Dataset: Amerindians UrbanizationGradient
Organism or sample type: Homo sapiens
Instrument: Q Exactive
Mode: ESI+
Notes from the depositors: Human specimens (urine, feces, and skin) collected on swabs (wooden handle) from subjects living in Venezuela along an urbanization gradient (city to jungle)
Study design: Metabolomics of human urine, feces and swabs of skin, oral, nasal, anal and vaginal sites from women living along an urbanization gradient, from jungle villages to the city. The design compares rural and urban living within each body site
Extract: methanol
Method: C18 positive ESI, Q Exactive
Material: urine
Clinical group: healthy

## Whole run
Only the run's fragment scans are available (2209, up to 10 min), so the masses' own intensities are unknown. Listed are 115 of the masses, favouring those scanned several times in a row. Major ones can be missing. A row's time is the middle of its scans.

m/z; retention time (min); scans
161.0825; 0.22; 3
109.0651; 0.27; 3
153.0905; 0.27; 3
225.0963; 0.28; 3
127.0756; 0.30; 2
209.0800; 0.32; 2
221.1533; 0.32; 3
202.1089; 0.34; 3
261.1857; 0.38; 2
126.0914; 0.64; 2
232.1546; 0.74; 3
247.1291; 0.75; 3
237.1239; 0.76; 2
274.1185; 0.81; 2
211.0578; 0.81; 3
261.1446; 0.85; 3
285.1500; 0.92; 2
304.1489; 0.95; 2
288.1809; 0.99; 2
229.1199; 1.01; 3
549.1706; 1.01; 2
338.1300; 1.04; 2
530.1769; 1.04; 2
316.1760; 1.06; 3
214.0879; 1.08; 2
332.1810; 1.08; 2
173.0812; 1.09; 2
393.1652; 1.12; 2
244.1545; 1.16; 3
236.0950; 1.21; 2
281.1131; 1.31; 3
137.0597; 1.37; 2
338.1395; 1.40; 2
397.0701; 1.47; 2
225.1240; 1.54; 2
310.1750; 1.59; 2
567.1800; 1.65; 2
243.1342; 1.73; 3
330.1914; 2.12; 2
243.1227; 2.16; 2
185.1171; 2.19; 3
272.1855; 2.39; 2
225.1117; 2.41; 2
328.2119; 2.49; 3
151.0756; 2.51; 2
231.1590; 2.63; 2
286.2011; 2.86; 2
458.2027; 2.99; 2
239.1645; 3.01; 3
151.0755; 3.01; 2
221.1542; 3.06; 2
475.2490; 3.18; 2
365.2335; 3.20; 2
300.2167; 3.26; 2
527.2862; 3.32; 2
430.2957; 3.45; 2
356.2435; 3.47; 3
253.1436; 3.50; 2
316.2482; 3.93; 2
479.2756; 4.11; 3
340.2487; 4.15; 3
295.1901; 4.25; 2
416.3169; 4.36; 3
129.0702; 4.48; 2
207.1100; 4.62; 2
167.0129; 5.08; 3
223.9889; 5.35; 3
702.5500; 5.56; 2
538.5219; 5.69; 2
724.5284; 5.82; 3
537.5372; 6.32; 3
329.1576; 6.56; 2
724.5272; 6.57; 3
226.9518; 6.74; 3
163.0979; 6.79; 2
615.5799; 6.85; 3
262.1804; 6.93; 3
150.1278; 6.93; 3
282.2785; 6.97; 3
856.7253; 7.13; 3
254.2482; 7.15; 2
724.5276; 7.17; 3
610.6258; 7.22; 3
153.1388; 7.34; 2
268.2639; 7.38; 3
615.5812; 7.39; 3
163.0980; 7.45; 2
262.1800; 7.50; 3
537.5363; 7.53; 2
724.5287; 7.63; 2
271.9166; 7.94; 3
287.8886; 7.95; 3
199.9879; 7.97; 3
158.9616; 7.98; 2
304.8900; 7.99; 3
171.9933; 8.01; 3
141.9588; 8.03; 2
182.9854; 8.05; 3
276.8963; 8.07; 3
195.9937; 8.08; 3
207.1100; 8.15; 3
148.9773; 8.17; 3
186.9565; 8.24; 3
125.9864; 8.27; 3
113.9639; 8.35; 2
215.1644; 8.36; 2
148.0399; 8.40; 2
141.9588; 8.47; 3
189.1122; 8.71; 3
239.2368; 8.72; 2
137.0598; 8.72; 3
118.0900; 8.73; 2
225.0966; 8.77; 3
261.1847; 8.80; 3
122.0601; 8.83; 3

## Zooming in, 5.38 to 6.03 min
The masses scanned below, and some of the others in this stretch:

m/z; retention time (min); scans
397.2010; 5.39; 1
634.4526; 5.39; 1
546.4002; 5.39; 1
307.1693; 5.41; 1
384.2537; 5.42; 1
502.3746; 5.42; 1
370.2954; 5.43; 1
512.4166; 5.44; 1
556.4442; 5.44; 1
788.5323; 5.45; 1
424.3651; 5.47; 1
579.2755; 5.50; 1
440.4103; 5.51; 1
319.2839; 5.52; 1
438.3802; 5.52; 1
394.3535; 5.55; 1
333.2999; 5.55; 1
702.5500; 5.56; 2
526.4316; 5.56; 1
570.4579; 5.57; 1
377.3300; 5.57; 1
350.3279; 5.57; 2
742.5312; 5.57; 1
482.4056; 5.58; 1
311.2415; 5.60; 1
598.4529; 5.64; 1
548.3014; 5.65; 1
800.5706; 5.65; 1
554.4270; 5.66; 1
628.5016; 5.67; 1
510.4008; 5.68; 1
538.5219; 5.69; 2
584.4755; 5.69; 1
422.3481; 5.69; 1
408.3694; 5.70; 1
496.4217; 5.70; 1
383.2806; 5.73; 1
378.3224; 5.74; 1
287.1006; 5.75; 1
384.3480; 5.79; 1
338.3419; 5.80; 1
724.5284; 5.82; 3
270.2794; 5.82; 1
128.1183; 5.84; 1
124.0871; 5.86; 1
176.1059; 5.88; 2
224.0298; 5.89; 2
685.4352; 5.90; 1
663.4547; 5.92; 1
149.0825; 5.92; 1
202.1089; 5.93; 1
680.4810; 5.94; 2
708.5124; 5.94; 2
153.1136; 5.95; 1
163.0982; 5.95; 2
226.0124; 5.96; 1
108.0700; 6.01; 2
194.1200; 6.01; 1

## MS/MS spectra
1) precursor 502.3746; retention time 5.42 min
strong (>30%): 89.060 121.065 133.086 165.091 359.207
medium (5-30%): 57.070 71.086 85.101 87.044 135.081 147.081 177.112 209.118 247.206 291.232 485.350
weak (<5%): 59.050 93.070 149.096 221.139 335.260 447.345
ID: Composition C27H52NO7+; not identified further. Estimated probability 1.00.
Peak formulas, by exact mass:
- 57.070 C4H9+
- 71.086 C5H11+
- 85.101 C6H13+
- 87.044 C4H7O2+
- 121.065 C8H9O+
- 135.081 C9H11O+
- 147.081 C10H11O+
- 165.091 C10H13O2+
- 209.118 C12H17O3+
- 247.206 C17H27O+
- 359.207 C18H31O7+
- 485.350 C27H49O7+ loss of NH3

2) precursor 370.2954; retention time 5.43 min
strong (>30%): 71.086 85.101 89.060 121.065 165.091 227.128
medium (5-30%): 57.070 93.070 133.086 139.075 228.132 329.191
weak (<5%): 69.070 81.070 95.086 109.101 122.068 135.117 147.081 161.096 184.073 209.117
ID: Ion C21H40NO4+, likely [M+NH4]+ of C21H36O4; structure open. Estimated probability 0.97. Class: Phenol ethers.
Peak formulas, by exact mass:
- 57.070 C4H9+
- 71.086 C5H11+
- 85.101 C6H13+
- 93.070 C7H9+
- 95.086 C7H11+
- 109.101 C8H13+
- 121.065 C8H9O+
- 139.075 C8H11O2+
- 147.081 C10H11O+
- 165.091 C10H13O2+
- 227.128 C12H19O4+

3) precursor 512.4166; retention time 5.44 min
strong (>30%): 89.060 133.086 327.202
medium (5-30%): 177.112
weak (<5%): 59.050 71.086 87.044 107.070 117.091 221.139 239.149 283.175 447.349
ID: Ion C26H58NO8+, likely [M+NH4]+ of C26H54O8; structure open. Estimated probability 0.96. Class: Organooxygen compounds.
Peak formulas, by exact mass:
- 59.050 C3H7O+
- 89.060 C4H9O2+
- 133.086 C6H13O3+
- 177.112 C8H17O4+
- 327.202 C14H31O8+

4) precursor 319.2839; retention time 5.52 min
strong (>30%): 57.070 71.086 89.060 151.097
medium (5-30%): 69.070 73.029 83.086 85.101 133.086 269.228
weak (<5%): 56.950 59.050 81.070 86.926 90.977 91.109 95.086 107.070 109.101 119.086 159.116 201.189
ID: Triethylene Glycol Monododecyl Ether, C18H38O4, [M+H]+, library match (level 2). SMILES CCCCCCCCCCCCOCCOCCOCCO Chain isomers are possible.
Peak formulas, by exact mass:
- 57.070 C4H9+
- 71.086 C5H11+
- 85.101 C6H13+
- 107.070 C4H11O3+
- 151.097 C6H15O4+

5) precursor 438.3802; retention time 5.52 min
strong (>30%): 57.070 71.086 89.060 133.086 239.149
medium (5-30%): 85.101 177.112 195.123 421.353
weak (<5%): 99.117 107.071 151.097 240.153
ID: Ion C23H52NO6+, likely [M+NH4]+ of C23H48O6; structure open. Estimated probability 0.99. Class: Organooxygen compounds.
Peak formulas, by exact mass:
- 57.070 C4H9+
- 71.086 C5H11+
- 85.101 C6H13+
- 151.097 C6H15O4+
- 195.123 C8H19O5+
- 239.149 C10H23O6+
- 421.353 C23H49O6+ loss of NH3

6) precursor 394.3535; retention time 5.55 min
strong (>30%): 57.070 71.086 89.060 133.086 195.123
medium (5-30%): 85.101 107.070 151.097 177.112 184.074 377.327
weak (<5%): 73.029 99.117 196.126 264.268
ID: Ion C21H48NO5+, likely [M+NH4]+ of C21H44O5; structure open. Estimated probability 0.99. Class: Organooxygen compounds.
Peak formulas, by exact mass:
- 57.070 C4H9+
- 71.086 C5H11+
- 85.101 C6H13+
- 107.070 C4H11O3+
- 151.097 C6H15O4+
- 195.123 C8H19O5+
- 377.327 C21H45O5+ loss of NH3

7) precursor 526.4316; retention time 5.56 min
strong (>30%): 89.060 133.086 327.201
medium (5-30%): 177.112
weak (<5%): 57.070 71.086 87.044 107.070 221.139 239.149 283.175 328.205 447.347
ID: Ion C27H60NO8+, likely [M+NH4]+ of C27H56O8; structure open. Estimated probability 0.99. Class: Organooxygen compounds.
Structure candidates for C27H56O8 [M+NH4]+, most likely first:
- 0.19 CCCCCCCCCCCCCOCCOCCOCCOCCOCCOCCOCCO
- 0.10 CCCCCCCCCCCC(C)OCCOCCOCCOCCOCCOCCOCCO (in silico)
- 0.71 something else
Peak formulas, by exact mass:
- 327.201 C14H31O8+

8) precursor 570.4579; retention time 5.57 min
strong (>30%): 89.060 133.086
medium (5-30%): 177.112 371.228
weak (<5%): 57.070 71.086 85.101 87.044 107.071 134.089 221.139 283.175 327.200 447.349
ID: Ion C29H64NO9+, likely [M+NH4]+ of C29H60O9; structure open. Estimated probability 0.96.
Structure candidates for C29H60O9 [M+NH4]+, most likely first:
- 0.26 CCCCCCCCCCCC(C)OCCOCCOCCOCCOCCOCCOCCOCCO
- 0.14 CCCCCCCCCCCCCOCCOCCOCCOCCOCCOCCOCCOCCO
- 0.04 CCCCCCCCCCC(CC)OCCOCCOCCOCCOCCOCCOCCOCCO (in silico)
- 0.03 CCCCCCC(CCCCCC)OCCOCCOCCOCCOCCOCCOCCOCCO (in silico)
- 0.53 something else
Peak formulas, by exact mass:
- 57.070 C4H9+
- 71.086 C5H11+
- 87.044 C4H7O2+
- 89.060 C4H9O2+
- 133.086 C6H13O3+
- 177.112 C8H17O4+
- 371.228 C16H35O9+

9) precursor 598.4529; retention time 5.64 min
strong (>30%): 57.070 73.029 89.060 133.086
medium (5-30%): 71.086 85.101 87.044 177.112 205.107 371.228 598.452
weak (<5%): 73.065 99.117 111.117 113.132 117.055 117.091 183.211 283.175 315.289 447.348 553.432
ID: Ion C30H64NO10+, likely [M+NH4]+ of C30H60O10; structure open. Estimated probability 0.99. Class: Carboxylic acids and derivatives.
Structure candidates for C30H60O10 [M+NH4]+, most likely first:
- 0.18 CCCCCCCCCCCCCOCCOCCOCCOCCOCCOCCOCCOCCOC=O (in silico)
- 0.04 CCCCCCCCCCCCCOCCOCCOCCOCCOCCOCCOCCOCCC(=O)O
- 0.78 something else
Peak formulas, by exact mass:
- 57.070 C4H9+
- 71.086 C5H11+
- 73.029 C3H5O2+
- 85.101 C6H13+
- 87.044 C4H7O2+
- 89.060 C4H9O2+
- 99.117 C7H15+
- 133.086 C6H13O3+
- 177.112 C8H17O4+
- 205.107 C9H17O5+
- 371.228 C16H35O9+
- 598.452 precursor

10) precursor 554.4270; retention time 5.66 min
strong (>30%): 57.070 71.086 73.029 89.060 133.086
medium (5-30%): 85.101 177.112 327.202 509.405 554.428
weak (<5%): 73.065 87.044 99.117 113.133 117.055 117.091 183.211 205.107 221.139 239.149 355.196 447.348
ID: Ion C28H60NO9+, likely [M+NH4]+ of C28H56O9; structure open. Estimated probability 0.97.
Structure candidates for C28H56O9 [M+NH4]+, most likely first:
- 0.15 CCCCCCCCCCCCCC(=O)OCCOCCOCCOCCOCCOCCOCCO
- 0.85 something else
Peak formulas, by exact mass:
- 57.070 C4H9+
- 71.086 C5H11+
- 73.029 C3H5O2+
- 85.101 C6H13+
- 89.060 C4H9O2+
- 133.086 C6H13O3+
- 177.112 C8H17O4+
- 205.107 C9H17O5+
- 327.202 C14H31O8+
- 509.405 C27H57O8+ loss of CH3NO
- 554.428 precursor

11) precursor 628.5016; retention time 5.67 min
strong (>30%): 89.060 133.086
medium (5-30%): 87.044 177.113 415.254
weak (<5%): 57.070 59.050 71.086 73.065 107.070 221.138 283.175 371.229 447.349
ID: Ion C32H70NO10+, likely [M+NH4]+ of C32H66O10; structure open. Estimated probability 0.96. Class: Organooxygen compounds.
Structure candidates for C32H66O10 [M+NH4]+, most likely first:
- 0.50 CCCCCCCCCCCCCCOCCOCCOCCOCCOCCOCCOCCOCCOCCO
- 0.50 something else
Peak formulas, by exact mass:
- 59.050 C3H7O+
- 87.044 C4H7O2+
- 89.060 C4H9O2+
- 133.086 C6H13O3+
- 177.113 C8H17O4+
- 415.254 C18H39O10+

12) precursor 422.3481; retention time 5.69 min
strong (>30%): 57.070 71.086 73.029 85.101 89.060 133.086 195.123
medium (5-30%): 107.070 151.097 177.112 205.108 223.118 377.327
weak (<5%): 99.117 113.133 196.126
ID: Ion C22H48NO6+, likely [M+NH4]+ of C22H44O6; structure open. Estimated probability 0.94. Class: Carboxylic acids and derivatives.
Structure candidates for C22H44O6 [M+NH4]+, most likely first:
- 0.20 CCCCCCCCCCCCCOCCOCCOCCOCCOC=O (in silico)
- 0.80 something else
Peak formulas, by exact mass:
- 57.070 C4H9+
- 71.086 C5H11+
- 73.029 C3H5O2+
- 85.101 C6H13+
- 107.070 C4H11O3+
- 151.097 C6H15O4+
- 195.123 C8H19O5+
- 205.108 C9H17O5+
- 223.118 C9H19O6+
- 377.327 C21H45O5+ loss of CH3NO

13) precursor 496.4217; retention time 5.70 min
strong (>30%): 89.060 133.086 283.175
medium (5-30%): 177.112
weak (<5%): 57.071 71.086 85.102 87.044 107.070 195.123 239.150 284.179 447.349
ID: Ion C26H58NO7+, likely [M+NH4]+ of C26H54O7; structure open. Estimated probability 0.91.
Peak formulas, by exact mass:
- 57.071 C4H9+
- 71.086 C5H11+
- 283.175 C12H27O7+

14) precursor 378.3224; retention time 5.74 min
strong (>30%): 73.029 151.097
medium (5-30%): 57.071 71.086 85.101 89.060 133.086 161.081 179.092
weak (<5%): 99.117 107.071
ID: Ion C20H44NO5+, likely [M+NH4]+ of C20H40O5; structure open. Estimated probability 0.97.
Structure candidates for C20H40O5 [M+NH4]+, most likely first:
- 0.17 CCCCCCCCCCCCCOCCOCCOCCOC=O (in silico)
- 0.83 something else
Peak formulas, by exact mass:
- 57.071 C4H9+
- 71.086 C5H11+
- 73.029 C3H5O2+
- 85.101 C6H13+
- 151.097 C6H15O4+
- 161.081 C7H13O4+
- 179.092 C7H15O5+

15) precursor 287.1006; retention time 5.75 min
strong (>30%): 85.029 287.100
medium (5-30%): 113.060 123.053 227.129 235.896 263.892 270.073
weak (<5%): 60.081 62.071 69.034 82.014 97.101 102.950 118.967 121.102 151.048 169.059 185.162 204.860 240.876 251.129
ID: Phenylacetylglutamine, NC(=O)CCC(NC(=O)Cc1ccccc1)C(=O)O; C13H16N2O4, [M+Na]+. No standard was run. Estimated probability 0.92. Class: Carboxylic acids and derivatives.
Structure candidates for C13H16N2O4 [M+Na]+, most likely first:
- 0.92 Phenylacetylglutamine, NC(=O)CCC(NC(=O)Cc1ccccc1)C(=O)O
- 0.08 something else
Peak formulas, by exact mass:
- 60.081 C3H10N+
- 69.034 C4H5O+
- 85.029 C4H5O2+
- 97.101 C7H13+
- 113.060 C6H9O2+
- 121.102 C9H13+
- 123.053 C4H8N2NaO+
- 151.048 C5H8N2NaO2+
- 169.059 C5H10N2NaO3+
- 270.073 C13H13NNaO4+ loss of NH3
- 287.100 precursor

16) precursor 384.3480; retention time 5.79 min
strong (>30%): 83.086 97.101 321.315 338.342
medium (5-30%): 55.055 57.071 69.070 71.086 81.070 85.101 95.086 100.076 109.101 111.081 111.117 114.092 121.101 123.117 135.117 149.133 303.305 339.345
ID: Ion C23H46NO3+, likely [M+H]+ of C23H45NO3; structure open. Estimated probability 0.96.
Structure candidates for C23H45NO3 [M+H]+, most likely first:
- 0.14 23-amino-23-oxotricosanoic acid, NC(=O)CCCCCCCCCCCCCCCCCCCCCC(=O)O
- 0.86 something else
Peak formulas, by exact mass:
- 55.055 C4H7+
- 57.071 C4H9+
- 69.070 C5H9+
- 71.086 C5H11+
- 81.070 C6H9+
- 83.086 C6H11+
- 85.101 C6H13+
- 95.086 C7H11+
- 97.101 C7H13+
- 100.076 C5H10NO+
- 109.101 C8H13+
- 111.081 C7H11O+
- 111.117 C8H15+
- 114.092 C6H12NO+
- 121.101 C9H13+
- 123.117 C9H15+
- 135.117 C10H15+
- 149.133 C11H17+
- 303.305 C22H39+
- 321.315 C22H41O+ loss of CH5NO2
- 338.342 C22H44NO+ loss of CH2O2

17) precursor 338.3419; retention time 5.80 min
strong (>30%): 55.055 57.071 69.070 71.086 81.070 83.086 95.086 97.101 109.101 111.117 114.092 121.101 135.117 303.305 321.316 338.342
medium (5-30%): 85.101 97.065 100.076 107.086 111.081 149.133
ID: Composition C22H44NO+; not identified further. Estimated probability 1.00. Class: Fatty Acyls.
Peak formulas, by exact mass:
- 55.055 C4H7+
- 57.071 C4H9+
- 69.070 C5H9+
- 71.086 C5H11+
- 81.070 C6H9+
- 83.086 C6H11+
- 85.101 C6H13+
- 95.086 C7H11+
- 97.065 C6H9O+
- 97.101 C7H13+
- 100.076 C5H10NO+
- 107.086 C8H11+
- 109.101 C8H13+
- 111.081 C7H11O+
- 111.117 C8H15+
- 114.092 C6H12NO+
- 121.101 C9H13+
- 135.117 C10H15+
- 149.133 C11H17+
- 303.305 C22H39+ loss of H2O + NH3
- 321.316 C22H41O+ loss of NH3
- 338.342 precursor

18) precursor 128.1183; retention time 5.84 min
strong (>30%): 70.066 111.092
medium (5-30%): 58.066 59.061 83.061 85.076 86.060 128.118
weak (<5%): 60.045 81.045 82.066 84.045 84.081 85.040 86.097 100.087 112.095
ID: Composition C6H14N3+; not identified further. Estimated probability 1.00.
Structure candidates for C6H13N3 [M+H]+, most likely first:
- 0.10 2-(2-methyl-4,5-dihydroimidazol-1-yl)ethanamine, CC1=NCCN1CCN
- 0.90 something else
Peak formulas, by exact mass:
- 58.066 C3H8N+ loss of C3H6N2
- 59.061 C2H7N2+ loss of C4H7N
- 70.066 C4H8N+ loss of C2H6N2
- 83.061 C4H7N2+ loss of C2H7N
- 85.076 C4H9N2+ loss of C2H5N
- 111.092 C6H11N2+ loss of NH3
- 128.118 precursor

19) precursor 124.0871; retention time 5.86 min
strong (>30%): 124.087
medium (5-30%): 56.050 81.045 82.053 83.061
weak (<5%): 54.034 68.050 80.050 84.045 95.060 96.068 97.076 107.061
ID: Composition C6H10N3+; not identified further. Estimated probability 1.00.
Peak formulas, by exact mass:
- 54.034 C3H4N+ loss of C3H6N2
- 56.050 C3H6N+ loss of C3H4N2
- 68.050 C4H6N+ loss of C2H4N2
- 80.050 C5H6N+ loss of CH4N2
- 81.045 C4H5N2+ loss of C2H5N
- 83.061 C4H7N2+ loss of C2H3N
- 95.060 C5H7N2+ loss of CH3N
- 97.076 C5H9N2+ loss of HCN
- 107.061 C6H7N2+ loss of NH3
- 124.087 precursor

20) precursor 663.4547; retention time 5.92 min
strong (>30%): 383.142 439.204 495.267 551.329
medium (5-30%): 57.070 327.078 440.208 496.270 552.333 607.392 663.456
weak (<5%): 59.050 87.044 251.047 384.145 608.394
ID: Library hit: Tris(2,4-di-tert-butylphenyl)phosphate; C42H63O4P; [M+H]+; CC(C)(C)c1ccc(OP(=O)(Oc2ccc(C(C)(C)C)cc2C(C)(C)C)Oc2ccc(C(C)(C)C)cc2C(C)(C)C)c(C(C)(C)C)c1. Compound class: Organic phosphoric acids and derivatives.
Peak formulas, by exact mass:
- 327.078 C18H16O4P+
- 383.142 C22H24O4P+
- 439.204 C26H32O4P+
- 495.267 C30H40O4P+
- 551.329 C34H48O4P+
- 607.392 C38H56O4P+ loss of C4H8
- 663.456 precursor

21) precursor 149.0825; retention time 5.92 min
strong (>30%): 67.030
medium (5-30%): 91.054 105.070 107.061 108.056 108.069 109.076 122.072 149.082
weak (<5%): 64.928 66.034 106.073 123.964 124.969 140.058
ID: Composition C7H9N4+; not identified further. Estimated probability 1.00.
Peak formulas, by exact mass:
- 66.034 C4H4N+ loss of C3H5N3
- 67.030 C3H3N2+ loss of C4H6N2
- 107.061 C6H7N2+ loss of CH2N2
- 108.056 C5H6N3+ loss of C2H3N
- 108.069 C6H8N2+•
- 109.076 C6H9N2+ loss of CN2
- 122.072 C6H8N3+ loss of HCN
- 149.082 precursor

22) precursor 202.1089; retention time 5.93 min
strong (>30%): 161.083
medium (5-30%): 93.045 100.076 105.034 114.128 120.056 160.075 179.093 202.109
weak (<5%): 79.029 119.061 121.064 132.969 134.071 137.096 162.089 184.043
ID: Composition C10H12N5+; not identified further. Estimated probability 1.00.
Peak formulas, by exact mass:
- 93.045 C5H5N2+
- 120.056 C6H6N3+ loss of C4H6N2
- 161.083 C8H9N4+ loss of C2H3N
- 202.109 precursor

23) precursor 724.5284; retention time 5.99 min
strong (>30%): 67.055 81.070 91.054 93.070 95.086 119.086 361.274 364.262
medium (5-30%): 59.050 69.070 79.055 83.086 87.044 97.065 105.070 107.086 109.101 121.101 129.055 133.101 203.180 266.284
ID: Composition C41H75NO7P+; not identified further. Estimated probability 1.00. Class: Glycerophospholipids.
Peak formulas, by exact mass:
- 59.050 C3H7O+
- 67.055 C5H7+
- 69.070 C5H9+
- 79.055 C6H7+
- 81.070 C6H9+
- 83.086 C6H11+
- 87.044 C4H7O2+
- 91.054 C7H7+
- 93.070 C7H9+
- 95.086 C7H11+
- 97.065 C6H9O+
- 105.070 C8H9+
- 107.086 C8H11+
- 109.101 C8H13+
- 119.086 C9H11+
- 121.101 C9H13+
- 129.055 C6H9O3+
- 133.101 C10H13+
- 203.180 C15H23+
- 266.284 C18H36N+
- 361.274 C23H37O3+
- 364.262 C18H39NO4P+

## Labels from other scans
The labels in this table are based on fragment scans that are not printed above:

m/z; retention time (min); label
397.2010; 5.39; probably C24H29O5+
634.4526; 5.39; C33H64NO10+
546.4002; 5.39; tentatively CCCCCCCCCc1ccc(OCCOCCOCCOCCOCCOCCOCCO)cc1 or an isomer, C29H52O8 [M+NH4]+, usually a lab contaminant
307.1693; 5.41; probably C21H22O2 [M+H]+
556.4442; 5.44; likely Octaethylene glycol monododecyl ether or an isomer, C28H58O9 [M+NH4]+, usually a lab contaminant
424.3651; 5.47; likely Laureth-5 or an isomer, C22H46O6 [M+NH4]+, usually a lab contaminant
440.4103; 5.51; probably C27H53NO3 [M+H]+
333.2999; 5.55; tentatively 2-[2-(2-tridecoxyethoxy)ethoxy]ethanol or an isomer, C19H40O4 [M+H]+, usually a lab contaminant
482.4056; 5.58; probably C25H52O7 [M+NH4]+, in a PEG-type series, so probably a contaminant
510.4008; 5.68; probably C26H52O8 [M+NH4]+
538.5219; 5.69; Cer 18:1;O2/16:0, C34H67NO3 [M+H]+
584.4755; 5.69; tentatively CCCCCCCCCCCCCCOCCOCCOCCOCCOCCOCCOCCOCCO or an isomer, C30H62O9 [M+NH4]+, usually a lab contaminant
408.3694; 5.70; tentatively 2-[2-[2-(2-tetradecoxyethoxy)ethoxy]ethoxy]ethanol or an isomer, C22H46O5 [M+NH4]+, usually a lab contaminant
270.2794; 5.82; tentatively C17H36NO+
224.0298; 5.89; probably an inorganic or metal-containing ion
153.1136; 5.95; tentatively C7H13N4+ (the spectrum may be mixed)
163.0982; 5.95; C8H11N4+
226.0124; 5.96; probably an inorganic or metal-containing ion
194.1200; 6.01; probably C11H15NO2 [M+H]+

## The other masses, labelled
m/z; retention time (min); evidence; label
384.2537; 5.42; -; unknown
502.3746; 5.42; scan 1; C27H52NO7+, in a PEG-type series, so probably a contaminant
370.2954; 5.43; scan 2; probably C21H36O4 [M+NH4]+, in a PEG-type series, so probably a contaminant
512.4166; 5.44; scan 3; probably C26H54O8 [M+NH4]+, in a PEG-type series, so probably a contaminant
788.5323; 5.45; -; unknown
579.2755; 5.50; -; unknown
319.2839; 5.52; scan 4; putatively Triethylene Glycol Monododecyl Ether or an isomer, C18H38O4 [M+H]+, usually a lab contaminant
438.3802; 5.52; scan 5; probably C23H48O6 [M+NH4]+, in a PEG-type series, so probably a contaminant
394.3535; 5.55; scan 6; probably C21H44O5 [M+NH4]+, in a PEG-type series, so probably a contaminant
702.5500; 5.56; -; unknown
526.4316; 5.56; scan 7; probably C27H56O8 [M+NH4]+, in a PEG-type series, so probably a contaminant
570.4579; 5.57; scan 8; probably C29H60O9 [M+NH4]+, in a PEG-type series, so probably a contaminant
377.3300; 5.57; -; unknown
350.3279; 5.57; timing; probably [M+NH4]+ of the molecule that gives 333.2999 (tentatively 2-[2-(2-tridecoxyethoxy)ethoxy]ethanol or an isomer), usually a lab contaminant
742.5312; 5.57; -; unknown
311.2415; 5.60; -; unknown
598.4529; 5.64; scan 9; probably C30H60O10 [M+NH4]+
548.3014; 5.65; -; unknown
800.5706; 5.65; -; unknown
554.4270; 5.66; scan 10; probably C28H56O9 [M+NH4]+
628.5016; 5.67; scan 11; probably C32H66O10 [M+NH4]+, in a PEG-type series, so probably a contaminant
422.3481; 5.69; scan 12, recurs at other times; probably C22H44O6 [M+NH4]+ (perhaps background, or a peak's tail)
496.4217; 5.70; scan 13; probably C26H54O7 [M+NH4]+, in a PEG-type series, so probably a contaminant
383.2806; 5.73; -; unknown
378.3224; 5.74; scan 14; probably C20H40O5 [M+NH4]+
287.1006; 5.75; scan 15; Phenylacetylglutamine, C13H16N2O4 [M+Na]+
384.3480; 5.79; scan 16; probably C23H45NO3 [M+H]+
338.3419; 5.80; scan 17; C22H44NO+
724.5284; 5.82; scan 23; C41H75NO7P+
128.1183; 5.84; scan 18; C6H14N3+
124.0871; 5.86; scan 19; C6H10N3+
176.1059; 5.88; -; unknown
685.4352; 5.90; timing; probably [M+Na]+ of the molecule that gives 663.4547 (putatively Tris(2,4-di-tert-butylphenyl)phosphate), usually a lab contaminant
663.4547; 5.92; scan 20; putatively Tris(2,4-di-tert-butylphenyl)phosphate, C42H63O4P [M+H]+, usually a lab contaminant
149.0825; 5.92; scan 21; C7H9N4+
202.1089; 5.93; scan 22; C10H12N5+
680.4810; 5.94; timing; probably [M+NH4]+ of the molecule that gives 663.4547 (putatively Tris(2,4-di-tert-butylphenyl)phosphate), usually a lab contaminant
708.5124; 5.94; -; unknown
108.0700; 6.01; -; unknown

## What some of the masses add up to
- At 5.55 min, 2 masses probably come from one molecule, tentatively 2-[2-(2-tridecoxyethoxy)ethoxy]ethanol or an isomer (C19H40O4), usually a lab contaminant: 333.2999 [M+H]+ and 350.3279 [M+NH4]+.
- At 5.92 min, 3 masses probably come from one molecule, putatively Tris(2,4-di-tert-butylphenyl)phosphate (C42H63O4P), usually a lab contaminant: 663.4547 [M+H]+, 685.4352 [M+Na]+ and 680.4810 [M+NH4]+.